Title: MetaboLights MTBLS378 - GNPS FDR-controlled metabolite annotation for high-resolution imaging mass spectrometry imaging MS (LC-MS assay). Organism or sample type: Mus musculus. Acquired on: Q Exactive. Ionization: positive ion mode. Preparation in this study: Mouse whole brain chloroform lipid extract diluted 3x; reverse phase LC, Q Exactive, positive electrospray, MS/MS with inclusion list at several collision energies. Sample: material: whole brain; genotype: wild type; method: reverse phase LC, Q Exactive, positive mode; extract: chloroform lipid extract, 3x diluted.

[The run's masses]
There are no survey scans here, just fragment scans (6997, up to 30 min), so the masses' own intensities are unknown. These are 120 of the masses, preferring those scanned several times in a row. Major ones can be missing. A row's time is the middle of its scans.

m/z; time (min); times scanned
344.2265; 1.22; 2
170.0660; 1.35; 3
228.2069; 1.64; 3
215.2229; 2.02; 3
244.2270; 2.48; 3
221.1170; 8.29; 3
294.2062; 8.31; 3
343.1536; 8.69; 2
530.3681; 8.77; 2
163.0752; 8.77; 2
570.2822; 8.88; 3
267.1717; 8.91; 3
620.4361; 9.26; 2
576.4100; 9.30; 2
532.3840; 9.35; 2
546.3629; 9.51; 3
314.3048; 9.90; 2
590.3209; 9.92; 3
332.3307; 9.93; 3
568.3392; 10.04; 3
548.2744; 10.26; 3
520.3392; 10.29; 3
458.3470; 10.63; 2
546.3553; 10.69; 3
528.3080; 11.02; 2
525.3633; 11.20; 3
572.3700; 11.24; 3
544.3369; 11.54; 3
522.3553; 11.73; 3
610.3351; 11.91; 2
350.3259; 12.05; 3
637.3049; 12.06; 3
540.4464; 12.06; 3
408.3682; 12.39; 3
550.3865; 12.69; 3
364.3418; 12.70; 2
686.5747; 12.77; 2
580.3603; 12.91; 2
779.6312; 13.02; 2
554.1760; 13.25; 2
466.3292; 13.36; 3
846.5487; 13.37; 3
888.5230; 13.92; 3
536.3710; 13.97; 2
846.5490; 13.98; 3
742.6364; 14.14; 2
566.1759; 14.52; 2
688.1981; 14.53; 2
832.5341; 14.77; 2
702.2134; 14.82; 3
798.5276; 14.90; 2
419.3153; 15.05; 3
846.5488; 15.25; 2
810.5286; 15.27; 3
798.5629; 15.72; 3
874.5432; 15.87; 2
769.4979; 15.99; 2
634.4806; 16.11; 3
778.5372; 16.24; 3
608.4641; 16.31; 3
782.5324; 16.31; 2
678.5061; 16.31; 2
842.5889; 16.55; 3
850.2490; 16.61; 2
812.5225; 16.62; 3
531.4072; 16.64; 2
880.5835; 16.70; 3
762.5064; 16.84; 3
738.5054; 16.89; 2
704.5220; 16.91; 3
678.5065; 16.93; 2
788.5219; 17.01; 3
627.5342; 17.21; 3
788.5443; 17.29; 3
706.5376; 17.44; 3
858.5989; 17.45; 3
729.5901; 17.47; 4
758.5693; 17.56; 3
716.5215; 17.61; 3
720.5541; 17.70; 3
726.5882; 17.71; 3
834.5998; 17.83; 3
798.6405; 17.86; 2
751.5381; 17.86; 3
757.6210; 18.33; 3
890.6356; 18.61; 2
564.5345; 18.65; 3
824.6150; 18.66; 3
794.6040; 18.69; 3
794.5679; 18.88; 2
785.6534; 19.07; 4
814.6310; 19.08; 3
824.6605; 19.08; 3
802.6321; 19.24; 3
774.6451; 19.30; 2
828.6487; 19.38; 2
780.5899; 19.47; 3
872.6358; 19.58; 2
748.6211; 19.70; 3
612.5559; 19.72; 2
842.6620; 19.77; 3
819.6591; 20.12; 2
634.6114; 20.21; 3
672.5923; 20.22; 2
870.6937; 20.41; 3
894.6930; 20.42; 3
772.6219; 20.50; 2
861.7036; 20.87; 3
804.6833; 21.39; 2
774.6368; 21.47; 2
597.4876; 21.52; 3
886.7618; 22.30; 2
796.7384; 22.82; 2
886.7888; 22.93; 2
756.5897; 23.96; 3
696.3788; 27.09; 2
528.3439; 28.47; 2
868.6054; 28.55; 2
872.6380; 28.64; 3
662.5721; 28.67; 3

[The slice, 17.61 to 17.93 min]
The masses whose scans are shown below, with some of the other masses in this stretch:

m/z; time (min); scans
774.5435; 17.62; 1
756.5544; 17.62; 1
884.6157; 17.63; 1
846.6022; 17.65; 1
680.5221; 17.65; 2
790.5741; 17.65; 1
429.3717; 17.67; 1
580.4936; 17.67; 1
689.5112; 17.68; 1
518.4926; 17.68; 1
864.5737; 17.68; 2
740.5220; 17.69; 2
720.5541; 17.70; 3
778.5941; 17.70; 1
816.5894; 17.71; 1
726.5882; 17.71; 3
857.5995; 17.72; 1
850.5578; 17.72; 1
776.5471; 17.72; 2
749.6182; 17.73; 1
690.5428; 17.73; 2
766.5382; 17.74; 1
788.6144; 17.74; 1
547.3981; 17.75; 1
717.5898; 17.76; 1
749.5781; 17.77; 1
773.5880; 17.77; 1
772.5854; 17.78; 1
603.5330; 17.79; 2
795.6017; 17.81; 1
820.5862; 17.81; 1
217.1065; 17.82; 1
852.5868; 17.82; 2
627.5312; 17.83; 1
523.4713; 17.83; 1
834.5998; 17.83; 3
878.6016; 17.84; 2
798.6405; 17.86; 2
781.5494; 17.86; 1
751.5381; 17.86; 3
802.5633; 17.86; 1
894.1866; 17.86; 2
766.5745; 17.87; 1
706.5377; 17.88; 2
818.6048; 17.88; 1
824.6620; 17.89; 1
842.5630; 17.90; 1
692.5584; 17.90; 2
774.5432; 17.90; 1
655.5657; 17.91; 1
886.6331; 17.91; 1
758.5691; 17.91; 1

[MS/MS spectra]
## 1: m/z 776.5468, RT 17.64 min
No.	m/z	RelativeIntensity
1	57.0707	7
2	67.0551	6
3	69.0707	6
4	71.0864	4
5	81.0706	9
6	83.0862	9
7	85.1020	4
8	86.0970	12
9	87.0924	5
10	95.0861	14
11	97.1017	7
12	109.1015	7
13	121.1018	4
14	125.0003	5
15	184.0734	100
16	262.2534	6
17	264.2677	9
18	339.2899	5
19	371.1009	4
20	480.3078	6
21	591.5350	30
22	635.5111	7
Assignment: Best ion formula, uncertain: C41H79NO10P+. A better scan would help confirm this.
Annotated peaks:
- 57.0707 C4H9+
- 67.0551 C5H7+
- 69.0707 C5H9+
- 71.0864 C5H11+
- 81.0706 C6H9+
- 83.0862 C6H11+
- 85.1020 C6H13+
- 86.0970 C5H12N+
- 95.0861 C7H11+
- 97.1017 C7H13+
- 109.1015 C8H13+
- 125.0003 C2H6O4P+
- 262.2534 C18H32N+
- 339.2899 C21H39O3+
- 591.5350 C38H71O4+ (loss of C3H8NO6P)

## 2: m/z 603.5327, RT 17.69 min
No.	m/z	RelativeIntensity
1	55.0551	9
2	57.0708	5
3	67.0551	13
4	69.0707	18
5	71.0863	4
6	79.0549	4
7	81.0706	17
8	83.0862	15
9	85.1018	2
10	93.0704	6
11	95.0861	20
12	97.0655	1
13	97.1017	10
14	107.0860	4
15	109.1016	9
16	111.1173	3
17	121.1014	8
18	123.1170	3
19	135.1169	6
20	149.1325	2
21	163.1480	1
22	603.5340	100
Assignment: Likely formula C39H72O5 ([M+H-H2O]+, ion C39H71O4+). Class: Glycerolipids.
Annotated peaks:
- 55.0551 C4H7+
- 57.0708 C4H9+
- 67.0551 C5H7+
- 69.0707 C5H9+
- 71.0863 C5H11+
- 79.0549 C6H7+
- 81.0706 C6H9+
- 83.0862 C6H11+
- 85.1018 C6H13+
- 93.0704 C7H9+
- 95.0861 C7H11+
- 97.0655 C6H9O+
- 97.1017 C7H13+
- 107.0860 C8H11+
- 109.1016 C8H13+
- 111.1173 C8H15+
- 121.1014 C9H13+
- 123.1170 C9H15+
- 135.1169 C10H15+
- 149.1325 C11H17+
- 163.1480 C12H19+
- 603.5340 C39H71O4+ (precursor)

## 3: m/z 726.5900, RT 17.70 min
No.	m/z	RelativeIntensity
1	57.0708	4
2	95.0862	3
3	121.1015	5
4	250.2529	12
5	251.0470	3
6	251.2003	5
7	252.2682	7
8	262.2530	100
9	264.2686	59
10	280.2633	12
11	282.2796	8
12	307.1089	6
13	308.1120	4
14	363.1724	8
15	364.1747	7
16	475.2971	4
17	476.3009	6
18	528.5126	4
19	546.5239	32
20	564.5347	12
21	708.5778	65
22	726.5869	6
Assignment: hexosylceramide; HexCer 36:2;O2; C42H79NO8; [M+H]+. Only the total of carbons and double bonds is known.
Annotated peaks:
- 121.1015 C9H13+
- 262.2530 C18H32N+
- 264.2686 C18H34N+
- 282.2796 C18H36NO+
- 708.5778 C42H78NO7+ (loss of H2O)
- 726.5869 C42H80NO8+ (precursor)

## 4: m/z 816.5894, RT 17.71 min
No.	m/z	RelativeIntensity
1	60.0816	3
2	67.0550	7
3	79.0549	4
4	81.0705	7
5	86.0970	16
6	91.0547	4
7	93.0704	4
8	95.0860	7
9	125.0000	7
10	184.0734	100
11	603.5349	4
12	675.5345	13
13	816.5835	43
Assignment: Lipid: PC O-40:8 (C48H82NO7P, [M+H]+). Sum composition; the individual chains are not resolved.
Annotated peaks:
- 67.0550 C5H7+
- 79.0549 C6H7+
- 81.0705 C6H9+
- 86.0970 C5H12N+
- 93.0704 C7H9+
- 95.0860 C7H11+
- 125.0000 C2H6O4P+
- 675.5345 C38H76O7P+ (loss of C10H7N)

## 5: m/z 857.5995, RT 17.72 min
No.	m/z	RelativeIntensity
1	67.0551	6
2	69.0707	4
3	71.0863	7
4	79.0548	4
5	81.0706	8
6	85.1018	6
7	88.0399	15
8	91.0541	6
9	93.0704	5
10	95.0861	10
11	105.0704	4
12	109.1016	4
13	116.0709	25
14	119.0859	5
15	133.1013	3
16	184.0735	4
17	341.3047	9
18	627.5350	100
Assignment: Fragments with one fitting formula: 119.0859 C9H11+, 116.0709 C5H10NO2+, 95.0861 C7H11+, 91.0541 C7H7+, 88.0399 C3H6NO2+, 85.1018 C6H13+, 81.0706 C6H9+, 71.0863 C5H11+, 67.0551 C5H7+.

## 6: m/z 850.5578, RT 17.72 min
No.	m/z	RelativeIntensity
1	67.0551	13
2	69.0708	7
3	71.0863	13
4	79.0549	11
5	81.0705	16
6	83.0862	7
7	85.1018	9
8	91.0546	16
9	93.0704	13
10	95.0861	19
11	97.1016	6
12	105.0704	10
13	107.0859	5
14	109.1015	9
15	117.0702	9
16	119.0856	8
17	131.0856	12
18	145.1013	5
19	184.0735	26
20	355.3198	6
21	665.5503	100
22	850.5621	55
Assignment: Level 3: PS 41:6 | C47H80NO10P | [M+H]+.
Annotated peaks:
- 67.0551 C5H7+
- 69.0708 C5H9+
- 71.0863 C5H11+
- 79.0549 C6H7+
- 81.0705 C6H9+
- 83.0862 C6H11+
- 85.1018 C6H13+
- 91.0546 C7H7+
- 93.0704 C7H9+
- 95.0861 C7H11+
- 97.1016 C7H13+
- 105.0704 C8H9+
- 107.0859 C8H11+
- 109.1015 C8H13+
- 117.0702 C9H9+
- 119.0856 C9H11+
- 131.0856 C10H11+
- 145.1013 C11H13+
- 850.5621 C47H81NO10P+ (precursor)

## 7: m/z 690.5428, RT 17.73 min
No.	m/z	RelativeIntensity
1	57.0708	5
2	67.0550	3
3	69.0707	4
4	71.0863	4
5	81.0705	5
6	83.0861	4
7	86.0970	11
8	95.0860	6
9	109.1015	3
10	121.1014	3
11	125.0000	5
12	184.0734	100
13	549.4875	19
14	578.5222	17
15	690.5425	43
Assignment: ether phosphatidylcholine; PC O-30:1; C38H76NO7P; [M+H]+.
Annotated peaks:
- 57.0708 C4H9+
- 71.0863 C5H11+
- 81.0705 C6H9+
- 83.0861 C6H11+
- 86.0970 C5H12N+
- 95.0860 C7H11+
- 125.0000 C2H6O4P+
- 690.5425 C38H77NO7P+ (precursor)

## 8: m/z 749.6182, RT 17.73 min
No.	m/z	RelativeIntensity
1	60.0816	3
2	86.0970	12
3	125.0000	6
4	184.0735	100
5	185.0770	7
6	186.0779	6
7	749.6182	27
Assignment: Formula candidates: C41H86N2O7P+, score 0.20. Fragments with one fitting formula: 86.0970 C5H12N+.

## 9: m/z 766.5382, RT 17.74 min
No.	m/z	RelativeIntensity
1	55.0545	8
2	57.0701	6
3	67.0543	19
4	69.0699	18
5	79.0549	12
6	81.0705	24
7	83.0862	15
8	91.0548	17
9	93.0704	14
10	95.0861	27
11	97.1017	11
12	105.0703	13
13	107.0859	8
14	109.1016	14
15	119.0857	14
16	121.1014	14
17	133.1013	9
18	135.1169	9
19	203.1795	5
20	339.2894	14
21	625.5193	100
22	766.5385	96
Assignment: phosphatidylethanolamine; PE 38:5; C43H76NO8P; [M+H]+.
Annotated peaks:
- 55.0545 C4H7+
- 57.0701 C4H9+
- 67.0543 C5H7+
- 69.0699 C5H9+
- 79.0549 C6H7+
- 81.0705 C6H9+
- 83.0862 C6H11+
- 91.0548 C7H7+
- 93.0704 C7H9+
- 95.0861 C7H11+
- 97.1017 C7H13+
- 105.0703 C8H9+
- 107.0859 C8H11+
- 109.1016 C8H13+
- 119.0857 C9H11+
- 121.1014 C9H13+
- 133.1013 C10H13+
- 135.1169 C10H15+
- 203.1795 C15H23+
- 339.2894 C21H39O3+
- 766.5385 C43H77NO8P+ (precursor)

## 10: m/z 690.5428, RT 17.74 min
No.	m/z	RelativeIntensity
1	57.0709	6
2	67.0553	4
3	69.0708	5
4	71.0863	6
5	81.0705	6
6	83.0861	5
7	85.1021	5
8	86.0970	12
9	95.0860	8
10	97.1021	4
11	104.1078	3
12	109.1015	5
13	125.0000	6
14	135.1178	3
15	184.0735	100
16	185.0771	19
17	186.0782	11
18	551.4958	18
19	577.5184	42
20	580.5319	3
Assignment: [M+H]+ of PC O-30:1, C38H76NO7P (rule-based lipid annotation).
Annotated peaks:
- 57.0709 C4H9+
- 69.0708 C5H9+
- 71.0863 C5H11+
- 81.0705 C6H9+
- 83.0861 C6H11+
- 85.1021 C6H13+
- 86.0970 C5H12N+
- 95.0860 C7H11+
- 97.1021 C7H13+
- 109.1015 C8H13+
- 125.0000 C2H6O4P+

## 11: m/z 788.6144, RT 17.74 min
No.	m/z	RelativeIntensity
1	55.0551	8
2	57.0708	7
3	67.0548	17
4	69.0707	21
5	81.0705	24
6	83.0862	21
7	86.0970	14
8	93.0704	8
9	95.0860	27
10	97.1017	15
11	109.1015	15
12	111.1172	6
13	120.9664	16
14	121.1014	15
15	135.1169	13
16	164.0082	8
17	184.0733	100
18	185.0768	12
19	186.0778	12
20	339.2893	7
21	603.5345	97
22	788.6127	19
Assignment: phosphatidylcholine; PC 36:1; C44H86NO8P; [M+H]+.
Annotated peaks:
- 55.0551 C4H7+
- 57.0708 C4H9+
- 67.0548 C5H7+
- 69.0707 C5H9+
- 81.0705 C6H9+
- 83.0862 C6H11+
- 86.0970 C5H12N+
- 93.0704 C7H9+
- 95.0860 C7H11+
- 97.1017 C7H13+
- 109.1015 C8H13+
- 111.1172 C8H15+
- 121.1014 C9H13+
- 135.1169 C10H15+
- 339.2893 C21H39O3+
- 788.6127 C44H87NO8P+ (precursor)

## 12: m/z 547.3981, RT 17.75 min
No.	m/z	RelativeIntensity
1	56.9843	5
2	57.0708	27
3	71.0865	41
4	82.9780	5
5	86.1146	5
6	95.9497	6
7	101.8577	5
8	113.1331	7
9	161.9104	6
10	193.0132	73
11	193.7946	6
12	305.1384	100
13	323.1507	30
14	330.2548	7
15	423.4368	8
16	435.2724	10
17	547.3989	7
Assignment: Likely formula C33H54O6 ([M+H]+, ion C33H55O6+).
Annotated peaks:
- 57.0708 C4H9+
- 71.0865 C5H11+
- 113.1331 C8H17+
- 193.0132 C9H5O5+
- 305.1384 C17H21O5+
- 323.1507 C17H23O6+
- 547.3989 C33H55O6+ (precursor)

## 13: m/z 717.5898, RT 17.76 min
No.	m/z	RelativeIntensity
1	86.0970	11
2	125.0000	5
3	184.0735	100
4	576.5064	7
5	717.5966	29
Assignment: sphingomyelin; SM 35:1;O2; C40H81N2O6P; [M+H]+.
Annotated peaks:
- 86.0970 C5H12N+
- 125.0000 C2H6O4P+
- 717.5966 C40H82N2O6P+ (precursor)

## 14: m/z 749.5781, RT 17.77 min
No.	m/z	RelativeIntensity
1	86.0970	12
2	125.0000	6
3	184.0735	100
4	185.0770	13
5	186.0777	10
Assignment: Formula candidates: C40H82N2O8P+, score 0.32. Fragments with one fitting formula: 86.0970 C5H12N+.

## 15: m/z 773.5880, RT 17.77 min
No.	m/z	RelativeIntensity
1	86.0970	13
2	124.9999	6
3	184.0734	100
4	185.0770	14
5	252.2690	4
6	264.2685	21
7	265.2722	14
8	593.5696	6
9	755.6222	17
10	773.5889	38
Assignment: Likely PE-NMe2(18:0/18:2(9Z,12Z)), CCCCCC=CCC=CCCCCCCCC(=O)OC(COC(=O)CCCCCCCCCCCCCCCCC)COP(=O)(O)OCCN(C)C or a close isomer (C43H82NO8P, [M+H]+). Class: Glycerophospholipids. What was isolated is the M+1 isotope of that ion.

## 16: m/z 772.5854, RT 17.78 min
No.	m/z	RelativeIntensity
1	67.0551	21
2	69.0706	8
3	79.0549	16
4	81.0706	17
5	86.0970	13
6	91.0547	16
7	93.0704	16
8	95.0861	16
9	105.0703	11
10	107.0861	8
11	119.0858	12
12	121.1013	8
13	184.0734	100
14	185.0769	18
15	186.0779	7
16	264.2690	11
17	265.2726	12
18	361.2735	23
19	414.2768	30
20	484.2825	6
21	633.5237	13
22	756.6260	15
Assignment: Best ion formula, uncertain: C43H83NO8P+. Class: Glycerophospholipids.
Annotated peaks:
- 67.0551 C5H7+
- 69.0706 C5H9+
- 79.0549 C6H7+
- 81.0706 C6H9+
- 86.0970 C5H12N+
- 91.0547 C7H7+
- 93.0704 C7H9+
- 95.0861 C7H11+
- 105.0703 C8H9+
- 107.0861 C8H11+
- 119.0858 C9H11+
- 121.1013 C9H13+
- 264.2690 C18H34N+
- 414.2768 C22H41NO4P+
- 633.5237 C36H74O6P+ (loss of C7H9NO2)

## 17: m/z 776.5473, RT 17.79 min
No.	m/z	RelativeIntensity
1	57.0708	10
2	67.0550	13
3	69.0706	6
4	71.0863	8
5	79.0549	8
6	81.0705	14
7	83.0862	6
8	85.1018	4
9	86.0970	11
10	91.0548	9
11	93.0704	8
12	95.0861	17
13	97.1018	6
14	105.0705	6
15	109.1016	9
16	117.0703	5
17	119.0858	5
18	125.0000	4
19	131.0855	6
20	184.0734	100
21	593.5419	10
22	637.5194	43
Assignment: Fragments with one fitting formula: 131.0855 C10H11+, 109.1016 C8H13+, 105.0705 C8H9+, 97.1018 C7H13+, 95.0861 C7H11+, 93.0704 C7H9+, 91.0548 C7H7+, 86.0970 C5H12N+, 83.0862 C6H11+, 81.0705 C6H9+, 79.0549 C6H7+, 71.0863 C5H11+, 69.0706 C5H9+, 67.0550 C5H7+.

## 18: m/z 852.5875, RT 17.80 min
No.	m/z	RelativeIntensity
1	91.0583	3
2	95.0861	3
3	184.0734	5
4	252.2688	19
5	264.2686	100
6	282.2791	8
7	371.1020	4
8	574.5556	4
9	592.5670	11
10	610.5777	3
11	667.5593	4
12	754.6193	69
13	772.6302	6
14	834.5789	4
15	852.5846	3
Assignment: Likely the lipid SHexCer 38:1;O3 (C44H85NO12S, [M+H]+).
Annotated peaks:
- 252.2688 C17H34N+
- 264.2686 C18H34N+
- 282.2791 C18H36NO+
- 371.1020 C13H23O10S+
- 592.5670 C38H74NO3+
- 754.6193 C44H84NO8+ (loss of H2O4S)
- 772.6302 C44H86NO9+ (loss of SO3)
- 852.5846 C44H86NO12S+ (precursor)

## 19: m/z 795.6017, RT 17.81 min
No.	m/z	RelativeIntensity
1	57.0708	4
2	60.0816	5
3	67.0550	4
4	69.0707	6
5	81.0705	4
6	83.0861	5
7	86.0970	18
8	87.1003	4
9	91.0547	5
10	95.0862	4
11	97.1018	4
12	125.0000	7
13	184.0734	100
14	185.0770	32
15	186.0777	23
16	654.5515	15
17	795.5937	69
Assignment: Fragments with one fitting formula: 86.0970 C5H12N+, 69.0707 C5H9+.

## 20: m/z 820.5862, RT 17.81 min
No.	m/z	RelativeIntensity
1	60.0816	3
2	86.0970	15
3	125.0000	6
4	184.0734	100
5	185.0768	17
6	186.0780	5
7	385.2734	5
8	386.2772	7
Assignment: Ion formula C47H83NO8P+; adduct and structure open. Class: Glycerophospholipids.
Annotated peaks:
- 86.0970 C5H12N+
- 125.0000 C2H6O4P+
- 385.2734 C18H42O6P+

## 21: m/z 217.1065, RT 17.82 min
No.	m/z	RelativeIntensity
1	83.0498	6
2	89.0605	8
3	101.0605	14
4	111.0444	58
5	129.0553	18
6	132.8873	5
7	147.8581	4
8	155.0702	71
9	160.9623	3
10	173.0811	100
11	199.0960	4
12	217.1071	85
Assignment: Tentatively Lactone G (AA-DEG), O=C1CCCCC(=O)OCCOCCO1 (C10H16O5, [M+H]+).
Candidates for C10H16O5 [M+H]+, with the chance of each:
- Lactone G (AA-DEG), O=C1CCCCC(=O)OCCOCCO1 61%
- other 39%
Annotated peaks:
- 83.0498 C5H7O+ (loss of C5H10O4)
- 89.0605 C4H9O2+ (loss of C6H8O3)
- 101.0605 C5H9O2+ (loss of C5H8O3)
- 111.0444 C6H7O2+ (loss of C4H10O3)
- 129.0553 C6H9O3+ (loss of C4H8O2)
- 155.0702 C8H11O3+ (loss of C2H6O2)
- 173.0811 C8H13O4+ (loss of C2H4O)
- 217.1071 C10H17O5+ (precursor)

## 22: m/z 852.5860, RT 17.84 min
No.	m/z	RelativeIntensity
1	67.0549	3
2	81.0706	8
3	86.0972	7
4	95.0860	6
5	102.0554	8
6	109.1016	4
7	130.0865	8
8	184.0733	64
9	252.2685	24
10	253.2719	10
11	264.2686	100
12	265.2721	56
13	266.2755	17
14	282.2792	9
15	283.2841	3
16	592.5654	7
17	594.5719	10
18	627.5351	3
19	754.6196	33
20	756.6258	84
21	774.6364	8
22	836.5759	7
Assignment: Fragments with one fitting formula: 130.0865 C6H12NO2+, 102.0554 C4H8NO2+, 95.0860 C7H11+, 86.0972 C5H12N+, 81.0706 C6H9+.

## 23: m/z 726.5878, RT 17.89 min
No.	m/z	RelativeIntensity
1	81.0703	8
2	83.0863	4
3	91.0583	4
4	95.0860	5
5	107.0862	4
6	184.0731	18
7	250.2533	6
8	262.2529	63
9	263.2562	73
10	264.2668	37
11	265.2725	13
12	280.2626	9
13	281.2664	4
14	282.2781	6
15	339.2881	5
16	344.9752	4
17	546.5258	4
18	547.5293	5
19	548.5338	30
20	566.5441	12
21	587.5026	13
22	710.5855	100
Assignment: Ion formula C42H80NO8+; adduct and structure open. Much of the strong signal is not assigned to this ion.

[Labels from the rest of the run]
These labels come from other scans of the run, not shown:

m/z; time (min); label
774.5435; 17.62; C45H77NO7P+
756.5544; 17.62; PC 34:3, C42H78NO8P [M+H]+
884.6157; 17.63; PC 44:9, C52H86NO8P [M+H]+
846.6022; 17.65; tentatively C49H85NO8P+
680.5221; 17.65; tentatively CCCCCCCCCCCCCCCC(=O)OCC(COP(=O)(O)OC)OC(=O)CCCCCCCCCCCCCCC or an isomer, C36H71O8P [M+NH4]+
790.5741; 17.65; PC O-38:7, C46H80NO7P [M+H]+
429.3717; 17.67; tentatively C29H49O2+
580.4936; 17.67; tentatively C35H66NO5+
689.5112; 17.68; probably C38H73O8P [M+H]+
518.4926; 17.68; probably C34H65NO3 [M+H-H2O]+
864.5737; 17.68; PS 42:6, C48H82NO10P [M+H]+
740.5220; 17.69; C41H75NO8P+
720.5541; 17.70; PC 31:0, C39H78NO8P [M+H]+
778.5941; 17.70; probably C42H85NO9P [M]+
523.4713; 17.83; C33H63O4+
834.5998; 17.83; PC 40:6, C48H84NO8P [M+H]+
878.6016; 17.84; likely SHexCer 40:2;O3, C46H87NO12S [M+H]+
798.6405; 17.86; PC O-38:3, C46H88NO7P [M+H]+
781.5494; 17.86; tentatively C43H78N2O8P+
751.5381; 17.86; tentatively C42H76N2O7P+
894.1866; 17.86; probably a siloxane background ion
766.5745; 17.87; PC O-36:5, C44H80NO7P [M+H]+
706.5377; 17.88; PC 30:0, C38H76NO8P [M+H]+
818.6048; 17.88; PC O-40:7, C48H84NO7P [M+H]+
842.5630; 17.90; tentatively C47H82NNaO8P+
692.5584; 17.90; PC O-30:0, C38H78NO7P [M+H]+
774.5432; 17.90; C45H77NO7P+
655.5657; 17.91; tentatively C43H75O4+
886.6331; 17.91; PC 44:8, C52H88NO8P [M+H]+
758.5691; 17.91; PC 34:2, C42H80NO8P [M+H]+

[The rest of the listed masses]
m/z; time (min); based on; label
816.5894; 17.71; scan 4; PC O-40:8, C48H82NO7P [M+H]+
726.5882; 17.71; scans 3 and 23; HexCer 36:2;O2, C42H79NO8 [M+H]+
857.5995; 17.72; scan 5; not assigned
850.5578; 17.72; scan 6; PS 41:6, C47H80NO10P [M+H]+
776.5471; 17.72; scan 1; tentatively C41H79NO10P+
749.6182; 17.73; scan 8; not assigned
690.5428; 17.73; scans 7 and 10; PC O-30:1, C38H76NO7P [M+H]+
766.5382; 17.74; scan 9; PE 38:5, C43H76NO8P [M+H]+
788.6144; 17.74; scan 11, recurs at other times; PC 36:1, C44H86NO8P [M+H]+ (perhaps background, or a peak's tail)
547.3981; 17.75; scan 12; probably C33H54O6 [M+H]+
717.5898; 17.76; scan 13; SM 35:1;O2, C40H81N2O6P [M+H]+
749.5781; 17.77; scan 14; not assigned
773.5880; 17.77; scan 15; perhaps an isotope peak of C43H83NO8P+
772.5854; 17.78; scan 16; tentatively C43H83NO8P+
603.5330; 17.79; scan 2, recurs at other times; probably C39H72O5 [M+H-H2O]+ (perhaps background, or a peak's tail)
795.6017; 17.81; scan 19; not assigned
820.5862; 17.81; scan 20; C47H83NO8P+
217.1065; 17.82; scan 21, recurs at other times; tentatively Lactone G (AA-DEG), C10H16O5 [M+H]+, usually a lab contaminant (perhaps background, or a peak's tail)
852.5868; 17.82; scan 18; likely SHexCer 38:1;O3, C44H85NO12S [M+H]+
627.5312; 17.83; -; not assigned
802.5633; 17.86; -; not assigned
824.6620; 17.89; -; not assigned